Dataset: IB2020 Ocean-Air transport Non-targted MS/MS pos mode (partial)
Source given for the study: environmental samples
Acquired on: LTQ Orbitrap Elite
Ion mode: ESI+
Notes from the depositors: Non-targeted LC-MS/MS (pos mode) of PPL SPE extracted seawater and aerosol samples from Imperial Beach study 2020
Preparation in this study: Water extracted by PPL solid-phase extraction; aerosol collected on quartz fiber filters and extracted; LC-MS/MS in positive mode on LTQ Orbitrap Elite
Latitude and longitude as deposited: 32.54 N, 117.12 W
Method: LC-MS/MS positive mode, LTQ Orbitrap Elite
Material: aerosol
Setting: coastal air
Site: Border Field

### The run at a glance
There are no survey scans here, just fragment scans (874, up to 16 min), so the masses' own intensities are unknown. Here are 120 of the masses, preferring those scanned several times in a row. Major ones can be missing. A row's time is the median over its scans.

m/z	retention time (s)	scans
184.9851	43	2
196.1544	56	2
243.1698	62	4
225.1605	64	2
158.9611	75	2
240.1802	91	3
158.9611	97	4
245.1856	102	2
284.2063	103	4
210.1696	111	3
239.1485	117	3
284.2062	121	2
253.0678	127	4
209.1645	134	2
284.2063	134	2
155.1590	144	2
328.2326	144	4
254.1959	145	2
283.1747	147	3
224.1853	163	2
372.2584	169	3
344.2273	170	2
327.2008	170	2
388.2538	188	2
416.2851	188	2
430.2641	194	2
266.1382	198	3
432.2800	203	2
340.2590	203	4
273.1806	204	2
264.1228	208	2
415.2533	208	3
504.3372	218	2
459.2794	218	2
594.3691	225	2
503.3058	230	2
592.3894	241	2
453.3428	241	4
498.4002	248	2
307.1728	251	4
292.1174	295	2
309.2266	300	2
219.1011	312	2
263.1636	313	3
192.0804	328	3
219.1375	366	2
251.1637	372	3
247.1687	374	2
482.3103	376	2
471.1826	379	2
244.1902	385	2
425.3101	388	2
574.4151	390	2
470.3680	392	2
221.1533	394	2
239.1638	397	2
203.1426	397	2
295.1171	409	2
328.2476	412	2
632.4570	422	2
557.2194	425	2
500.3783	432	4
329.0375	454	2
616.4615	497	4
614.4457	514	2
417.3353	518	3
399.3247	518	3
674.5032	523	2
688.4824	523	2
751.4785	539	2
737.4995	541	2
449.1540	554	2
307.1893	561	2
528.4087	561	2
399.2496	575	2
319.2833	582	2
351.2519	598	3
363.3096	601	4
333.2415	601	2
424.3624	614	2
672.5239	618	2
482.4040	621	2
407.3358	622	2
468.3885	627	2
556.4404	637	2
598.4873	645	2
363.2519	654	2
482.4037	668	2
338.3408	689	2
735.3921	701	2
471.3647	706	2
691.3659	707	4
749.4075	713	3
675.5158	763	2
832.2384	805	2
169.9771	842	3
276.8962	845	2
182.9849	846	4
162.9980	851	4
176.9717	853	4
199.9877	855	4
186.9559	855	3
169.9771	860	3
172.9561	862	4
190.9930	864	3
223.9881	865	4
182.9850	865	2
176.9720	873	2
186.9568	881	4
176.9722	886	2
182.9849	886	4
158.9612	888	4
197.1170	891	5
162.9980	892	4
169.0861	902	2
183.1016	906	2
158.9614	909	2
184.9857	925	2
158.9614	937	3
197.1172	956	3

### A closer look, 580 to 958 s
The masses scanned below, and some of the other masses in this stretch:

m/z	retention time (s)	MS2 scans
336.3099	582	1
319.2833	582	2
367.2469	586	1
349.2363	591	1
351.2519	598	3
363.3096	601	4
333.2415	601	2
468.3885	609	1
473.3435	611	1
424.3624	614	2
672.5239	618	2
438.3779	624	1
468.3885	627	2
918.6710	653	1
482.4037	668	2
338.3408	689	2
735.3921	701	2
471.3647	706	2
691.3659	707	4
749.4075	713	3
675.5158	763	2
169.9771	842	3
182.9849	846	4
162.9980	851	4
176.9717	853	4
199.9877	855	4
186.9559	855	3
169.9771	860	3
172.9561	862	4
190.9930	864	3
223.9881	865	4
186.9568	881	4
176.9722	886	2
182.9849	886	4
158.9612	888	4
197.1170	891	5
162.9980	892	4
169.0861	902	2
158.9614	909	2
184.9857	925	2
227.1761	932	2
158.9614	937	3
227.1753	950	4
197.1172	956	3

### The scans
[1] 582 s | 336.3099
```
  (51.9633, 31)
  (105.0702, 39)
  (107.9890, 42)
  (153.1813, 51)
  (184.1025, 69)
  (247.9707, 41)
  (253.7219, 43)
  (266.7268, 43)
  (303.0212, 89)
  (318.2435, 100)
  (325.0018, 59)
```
Ion formula C18H42NO4+; adduct and structure open. This ion alone may not settle the call.

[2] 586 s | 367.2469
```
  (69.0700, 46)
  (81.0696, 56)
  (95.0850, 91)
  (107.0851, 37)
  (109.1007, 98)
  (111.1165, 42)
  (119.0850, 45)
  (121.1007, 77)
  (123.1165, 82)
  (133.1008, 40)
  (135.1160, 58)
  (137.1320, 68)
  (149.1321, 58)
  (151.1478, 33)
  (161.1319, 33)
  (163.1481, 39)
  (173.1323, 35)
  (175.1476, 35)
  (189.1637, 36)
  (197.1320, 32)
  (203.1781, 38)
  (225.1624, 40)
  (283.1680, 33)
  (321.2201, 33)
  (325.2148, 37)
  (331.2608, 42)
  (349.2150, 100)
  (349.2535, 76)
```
Ion formula probably C21H35O5+. Confidence 0.60.
Annotated peaks:
283.1680 C19H23O2+
203.1781 C15H23+
197.1320 C15H17+
189.1637 C14H21+
175.1476 C13H19+
173.1323 C13H17+
163.1481 C12H19+
161.1319 C12H17+
151.1478 C11H19+
149.1321 C11H17+
137.1320 C10H17+
135.1160 C10H15+
133.1008 C10H13+
123.1165 C9H15+
121.1007 C9H13+
119.0850 C9H11+
111.1165 C8H15+
109.1007 C8H13+
107.0851 C8H11+
95.0850 C7H11+
81.0696 C6H9+
69.0700 C5H9+

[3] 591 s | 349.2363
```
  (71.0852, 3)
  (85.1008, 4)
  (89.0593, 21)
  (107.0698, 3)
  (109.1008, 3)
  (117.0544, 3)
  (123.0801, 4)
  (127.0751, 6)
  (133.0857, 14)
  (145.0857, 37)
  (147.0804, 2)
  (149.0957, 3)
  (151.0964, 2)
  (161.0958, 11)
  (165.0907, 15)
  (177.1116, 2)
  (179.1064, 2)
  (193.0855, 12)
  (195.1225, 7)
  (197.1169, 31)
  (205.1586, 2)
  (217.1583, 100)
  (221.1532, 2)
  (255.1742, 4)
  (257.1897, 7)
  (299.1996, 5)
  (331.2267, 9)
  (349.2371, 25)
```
Tentatively COC(=O)CC1(C)CCC2(O1)C(C)=CC(=O)C1C(C)(C)CCCC12C (C21H32O4, [M+H]+). Confidence 0.59. Class: Prenol lipids.
Annotated peaks:
349.2371 C21H33O4+ precursor
331.2267 C21H31O3+ (H2O lost)
299.1996 C20H27O2+
257.1897 C18H25O+ (C3H8O3 lost)
255.1742 C18H23O+
217.1583 C15H21O+
197.1169 C11H17O3+
193.0855 C11H13O3+
165.0907 C10H13O2+
161.0958 C11H13O+
145.0857 C7H13O3+
127.0751 C7H11O2+
85.1008 C6H13+
Structure candidates for C21H32O4 [M+H]+, most likely first:
COC(=O)CC1(C)CCC2(O1)C(C)=CC(=O)C1C(C)(C)CCCC12C 0.59
other 0.41

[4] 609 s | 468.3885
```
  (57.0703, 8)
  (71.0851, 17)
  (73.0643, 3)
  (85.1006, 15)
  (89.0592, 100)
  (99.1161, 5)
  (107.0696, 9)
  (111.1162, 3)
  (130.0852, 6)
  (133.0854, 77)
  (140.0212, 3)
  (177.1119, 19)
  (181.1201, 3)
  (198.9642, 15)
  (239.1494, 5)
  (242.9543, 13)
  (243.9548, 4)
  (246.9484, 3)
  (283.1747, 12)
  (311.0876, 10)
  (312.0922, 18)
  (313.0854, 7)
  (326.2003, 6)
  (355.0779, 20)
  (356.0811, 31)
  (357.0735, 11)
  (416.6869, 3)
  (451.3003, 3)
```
Tentatively Hexaethylene glycol monododecyl ether, CCCCCCCCCCCCOCCOCCOCCOCCOCCOCCO or a related isomer (C24H50O7, [M+NH4]+). Confidence 0.51. Class: Organooxygen compounds.
Annotated peaks:
283.1747 C12H27O7+
107.0696 C4H11O3+
99.1161 C7H15+
85.1006 C6H13+
71.0851 C5H11+
57.0703 C4H9+

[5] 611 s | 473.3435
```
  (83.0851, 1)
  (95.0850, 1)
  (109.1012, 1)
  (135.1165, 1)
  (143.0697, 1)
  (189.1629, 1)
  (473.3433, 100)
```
Comes out with scan 4, and the two masses fit one molecule, C24H50O7, as [M+NH4]+ there and [M+Na]+ here. The ion is then C24H50NaO7+.
Annotated peaks:
473.3433 C24H50NaO7+ precursor
189.1629 C14H21+
143.0697 C7H11O3+
135.1165 C10H15+
109.1012 C8H13+
95.0850 C7H11+
83.0851 C6H11+

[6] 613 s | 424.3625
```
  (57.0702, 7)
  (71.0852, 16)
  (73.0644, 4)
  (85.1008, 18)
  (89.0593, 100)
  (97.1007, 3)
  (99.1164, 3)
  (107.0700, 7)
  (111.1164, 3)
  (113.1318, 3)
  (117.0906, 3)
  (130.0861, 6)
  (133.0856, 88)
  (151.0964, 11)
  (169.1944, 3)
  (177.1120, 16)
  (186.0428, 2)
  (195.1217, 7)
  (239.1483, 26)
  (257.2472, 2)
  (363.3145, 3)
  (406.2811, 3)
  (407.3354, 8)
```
Likely Laureth-5, CCCCCCCCCCCCOCCOCCOCCOCCOCCO or a close isomer (C22H46O6, [M+NH4]+). Confidence 0.81. Class: Organooxygen compounds.
Annotated peaks:
407.3354 C22H47O6+ (NH3 lost)
239.1483 C10H23O6+
195.1217 C8H19O5+
151.0964 C6H15O4+
107.0700 C4H11O3+
85.1008 C6H13+
73.0644 C4H9O+
71.0852 C5H11+
57.0702 C4H9+

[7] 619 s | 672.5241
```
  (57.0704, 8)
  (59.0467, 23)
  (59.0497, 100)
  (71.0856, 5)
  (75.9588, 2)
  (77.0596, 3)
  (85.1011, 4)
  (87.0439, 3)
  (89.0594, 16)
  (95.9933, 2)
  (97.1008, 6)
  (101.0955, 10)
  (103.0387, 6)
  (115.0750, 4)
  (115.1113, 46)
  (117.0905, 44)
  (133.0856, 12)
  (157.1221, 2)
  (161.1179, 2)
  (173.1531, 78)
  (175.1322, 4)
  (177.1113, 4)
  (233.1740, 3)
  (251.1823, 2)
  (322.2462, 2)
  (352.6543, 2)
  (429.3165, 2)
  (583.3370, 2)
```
C34H74NO11+; most likely C34H70O11 as [M+NH4]+. No structure assigned. Confidence 0.82. Class: Organooxygen compounds.
Annotated peaks:
173.1531 C10H21O2+
133.0856 C6H13O3+
117.0905 C6H13O2+
115.1113 C7H15O+
103.0387 C4H7O3+
101.0955 C6H13O+
97.1008 C7H13+
89.0594 C4H9O2+
85.1011 C6H13+
71.0856 C5H11+
59.0497 C3H7O+
57.0704 C4H9+
Structure candidates for C34H70O11 [M+NH4]+, most likely first:
CCCCOC(C)COC(C)COC(C)COC(C)COC(C)COC(C)COC(C)COC(C)COC(C)COC(C)CO 0.23
CCCCOCC(C)OCC(C)OCC(C)OCC(C)OCC(C)OCC(C)OCC(C)OCC(C)OCC(C)OCC(C)O (in silico) 0.15
other 0.62

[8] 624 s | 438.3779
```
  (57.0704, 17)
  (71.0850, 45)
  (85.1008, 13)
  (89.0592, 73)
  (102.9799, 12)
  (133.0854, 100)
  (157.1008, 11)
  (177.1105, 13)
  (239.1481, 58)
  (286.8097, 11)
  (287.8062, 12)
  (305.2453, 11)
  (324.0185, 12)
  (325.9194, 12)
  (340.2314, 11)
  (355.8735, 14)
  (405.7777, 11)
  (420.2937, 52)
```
C23H52NO6+; most likely C23H48O6 as [M+NH4]+. No structure assigned. Confidence 0.72. Class: Organooxygen compounds.
Annotated peaks:
239.1481 C10H23O6+
157.1008 C12H13+
85.1008 C6H13+
71.0850 C5H11+
57.0704 C4H9+

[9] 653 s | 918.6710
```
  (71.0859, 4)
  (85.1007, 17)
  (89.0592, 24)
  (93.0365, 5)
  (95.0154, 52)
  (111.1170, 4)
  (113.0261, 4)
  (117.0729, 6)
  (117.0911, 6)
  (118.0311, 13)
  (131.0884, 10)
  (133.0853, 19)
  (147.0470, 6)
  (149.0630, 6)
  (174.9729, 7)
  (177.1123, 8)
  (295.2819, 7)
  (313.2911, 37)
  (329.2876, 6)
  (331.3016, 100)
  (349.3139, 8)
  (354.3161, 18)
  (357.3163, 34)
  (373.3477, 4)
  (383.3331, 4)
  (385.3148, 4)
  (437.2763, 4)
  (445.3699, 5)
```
Small ions: 133.0853 C6H13O3+, 117.0911 C6H13O2+, 89.0592 C4H9O2+, 85.1007 C6H13+. Often a marker: 133.0853 (polyethylene glycol unit), 89.0592 (polyethylene glycol unit); isomers are possible.

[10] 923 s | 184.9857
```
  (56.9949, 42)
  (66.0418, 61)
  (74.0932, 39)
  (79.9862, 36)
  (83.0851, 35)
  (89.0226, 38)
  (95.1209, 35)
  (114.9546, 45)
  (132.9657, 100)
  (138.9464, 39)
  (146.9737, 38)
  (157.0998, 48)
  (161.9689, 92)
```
Reads as inorganic or metal-containing ion. A better scan would help confirm this. Confidence 0.76.

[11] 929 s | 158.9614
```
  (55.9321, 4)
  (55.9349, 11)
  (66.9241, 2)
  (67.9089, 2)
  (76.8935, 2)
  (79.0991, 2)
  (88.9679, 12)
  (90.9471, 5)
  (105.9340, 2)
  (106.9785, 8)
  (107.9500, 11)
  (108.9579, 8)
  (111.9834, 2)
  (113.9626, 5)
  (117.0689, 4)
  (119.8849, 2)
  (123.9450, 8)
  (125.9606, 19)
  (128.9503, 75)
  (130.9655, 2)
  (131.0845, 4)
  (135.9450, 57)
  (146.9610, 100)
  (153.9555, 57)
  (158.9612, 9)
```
Reads as salt cluster ion. Confidence 0.80.

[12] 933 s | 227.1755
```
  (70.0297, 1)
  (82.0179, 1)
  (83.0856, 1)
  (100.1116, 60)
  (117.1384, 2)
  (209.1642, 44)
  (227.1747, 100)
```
C12H23N2O2+; most likely C12H22N2O2 as [M+H]+. No structure assigned. Confidence 0.84.
Annotated peaks:
227.1747 C12H23N2O2+ precursor
209.1642 C12H21N2O+ (H2O lost)
100.1116 C6H14N+
Structure candidates for C12H22N2O2 [M+H]+, most likely first:
1,8-diazacyclotetradecane-2,7-dione, O=C1CCCCC(=O)NCCCCCCN1 0.43
other 0.57

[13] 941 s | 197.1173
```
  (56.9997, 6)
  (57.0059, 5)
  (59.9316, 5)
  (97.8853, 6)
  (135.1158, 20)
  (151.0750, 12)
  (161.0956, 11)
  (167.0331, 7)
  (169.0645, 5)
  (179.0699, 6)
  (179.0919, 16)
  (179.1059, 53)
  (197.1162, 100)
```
Likely Loliolide, CC1(C)CC(O)CC2(C)OC(=O)C=C12 (C11H16O3, [M+H]+). Confidence 0.81. Class: Benzofurans. A better scan would help confirm this.
Annotated peaks:
197.1162 C11H17O3+ precursor
179.1059 C11H15O2+ (H2O lost)
161.0956 C11H13O+ (2 H2O lost)
151.0750 C9H11O2+ (C2H6O lost)
135.1158 C10H15+ (CH2O3 lost)
Structure candidates for C11H16O3 [M+H]+, most likely first:
Loliolide, CC1(C)CC(O)CC2(C)OC(=O)C=C12 0.81
other 0.19

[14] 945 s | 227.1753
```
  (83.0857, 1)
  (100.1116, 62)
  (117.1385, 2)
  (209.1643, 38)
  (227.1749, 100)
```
C12H23N2O2+; most likely C12H22N2O2 as [M+H]+. No structure assigned. Confidence 0.84.
Annotated peaks:
227.1749 C12H23N2O2+ precursor
209.1643 C12H21N2O+ (H2O lost)
100.1116 C6H14N+
Structure candidates for C12H22N2O2 [M+H]+, most likely first:
1,8-diazacyclotetradecane-2,7-dione, O=C1CCCCC(=O)NCCCCCCN1 0.44
other 0.56

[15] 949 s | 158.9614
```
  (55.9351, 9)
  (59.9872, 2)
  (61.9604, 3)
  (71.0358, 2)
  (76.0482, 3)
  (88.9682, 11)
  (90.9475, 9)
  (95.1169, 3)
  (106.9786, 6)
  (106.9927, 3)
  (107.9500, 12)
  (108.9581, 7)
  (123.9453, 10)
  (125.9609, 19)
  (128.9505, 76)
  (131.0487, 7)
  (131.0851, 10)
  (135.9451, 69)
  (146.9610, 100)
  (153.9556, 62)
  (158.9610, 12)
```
Reads as salt cluster ion. Confidence 0.80.

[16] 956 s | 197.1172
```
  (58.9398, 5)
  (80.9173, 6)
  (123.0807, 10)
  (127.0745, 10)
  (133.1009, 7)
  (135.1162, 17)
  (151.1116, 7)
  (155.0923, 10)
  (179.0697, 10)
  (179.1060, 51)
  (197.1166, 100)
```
Tentatively Loliolide, CC1(C)CC(O)CC2(C)OC(=O)C=C12 (C11H16O3, [M+H]+). Confidence 0.61.
Annotated peaks:
197.1166 C11H17O3+ precursor
179.1060 C11H15O2+ (H2O lost)
151.1116 C10H15O+ (CH2O2 lost)
135.1162 C10H15+ (CH2O3 lost)
133.1009 C10H13+ (CH2O2 + H2O lost)
127.0745 C7H11O2+ (C4H6O lost)
123.0807 C8H11O+ (C3H6O2 lost)
Structure candidates for C11H16O3 [M+H]+, most likely first:
Loliolide, CC1(C)CC(O)CC2(C)OC(=O)C=C12 0.61
CC1(C)CC(O)CC2(C)OC1=CC2=O 0.05
CC12CCC(C=O)C1(O)CCCC2=O 0.04
other 0.30

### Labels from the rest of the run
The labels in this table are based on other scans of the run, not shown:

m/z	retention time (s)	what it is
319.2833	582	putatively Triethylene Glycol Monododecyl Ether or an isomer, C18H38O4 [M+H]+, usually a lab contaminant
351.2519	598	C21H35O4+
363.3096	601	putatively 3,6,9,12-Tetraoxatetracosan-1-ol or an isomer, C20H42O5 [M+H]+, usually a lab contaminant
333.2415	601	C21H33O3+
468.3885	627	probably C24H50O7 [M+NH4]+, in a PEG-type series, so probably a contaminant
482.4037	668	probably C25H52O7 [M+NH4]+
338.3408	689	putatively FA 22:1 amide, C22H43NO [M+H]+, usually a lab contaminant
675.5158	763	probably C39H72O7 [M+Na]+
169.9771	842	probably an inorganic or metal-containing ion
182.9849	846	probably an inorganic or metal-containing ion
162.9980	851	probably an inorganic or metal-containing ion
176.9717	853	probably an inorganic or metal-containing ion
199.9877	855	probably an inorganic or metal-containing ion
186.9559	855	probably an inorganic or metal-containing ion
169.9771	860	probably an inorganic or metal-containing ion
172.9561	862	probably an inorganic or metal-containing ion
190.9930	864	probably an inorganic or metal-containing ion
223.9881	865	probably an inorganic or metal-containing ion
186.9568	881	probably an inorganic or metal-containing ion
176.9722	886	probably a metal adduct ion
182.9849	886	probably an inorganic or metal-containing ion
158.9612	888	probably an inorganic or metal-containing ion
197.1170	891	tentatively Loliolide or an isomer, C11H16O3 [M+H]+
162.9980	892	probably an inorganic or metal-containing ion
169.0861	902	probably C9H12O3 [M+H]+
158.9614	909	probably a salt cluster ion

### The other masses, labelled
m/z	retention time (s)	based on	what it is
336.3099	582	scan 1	probably C18H42NO4+
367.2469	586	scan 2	tentatively C21H35O5+
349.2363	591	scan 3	tentatively COC(=O)CC1(C)CCC2(O1)C(C)=CC(=O)C1C(C)(C)CCCC12C, C21H32O4 [M+H]+
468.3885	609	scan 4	tentatively Hexaethylene glycol monododecyl ether or an isomer, C24H50O7 [M+NH4]+, usually a lab contaminant
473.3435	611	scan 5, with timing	probably [M+Na]+ of the molecule that gives 468.3885 (tentatively Hexaethylene glycol monododecyl ether or an isomer), usually a lab contaminant
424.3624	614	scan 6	likely Laureth-5 or an isomer, C22H46O6 [M+NH4]+, usually a lab contaminant
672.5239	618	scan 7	probably C34H70O11 [M+NH4]+
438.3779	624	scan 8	probably C23H48O6 [M+NH4]+
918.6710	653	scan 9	unlabelled
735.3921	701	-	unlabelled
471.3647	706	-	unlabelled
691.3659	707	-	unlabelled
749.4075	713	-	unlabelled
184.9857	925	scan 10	probably an inorganic or metal-containing ion
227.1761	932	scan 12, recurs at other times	probably C12H22N2O2 [M+H]+ (perhaps background, or a peak's tail)
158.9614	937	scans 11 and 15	probably a salt cluster ion
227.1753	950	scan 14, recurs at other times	probably C12H22N2O2 [M+H]+ (perhaps background, or a peak's tail)
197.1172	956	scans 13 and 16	likely Loliolide, C11H16O3 [M+H]+

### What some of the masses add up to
- At 609 s, 2 masses probably come from one molecule, tentatively Hexaethylene glycol monododecyl ether or an isomer (C24H50O7), usually a lab contaminant: 468.3885 [M+NH4]+ and 473.3435 [M+Na]+.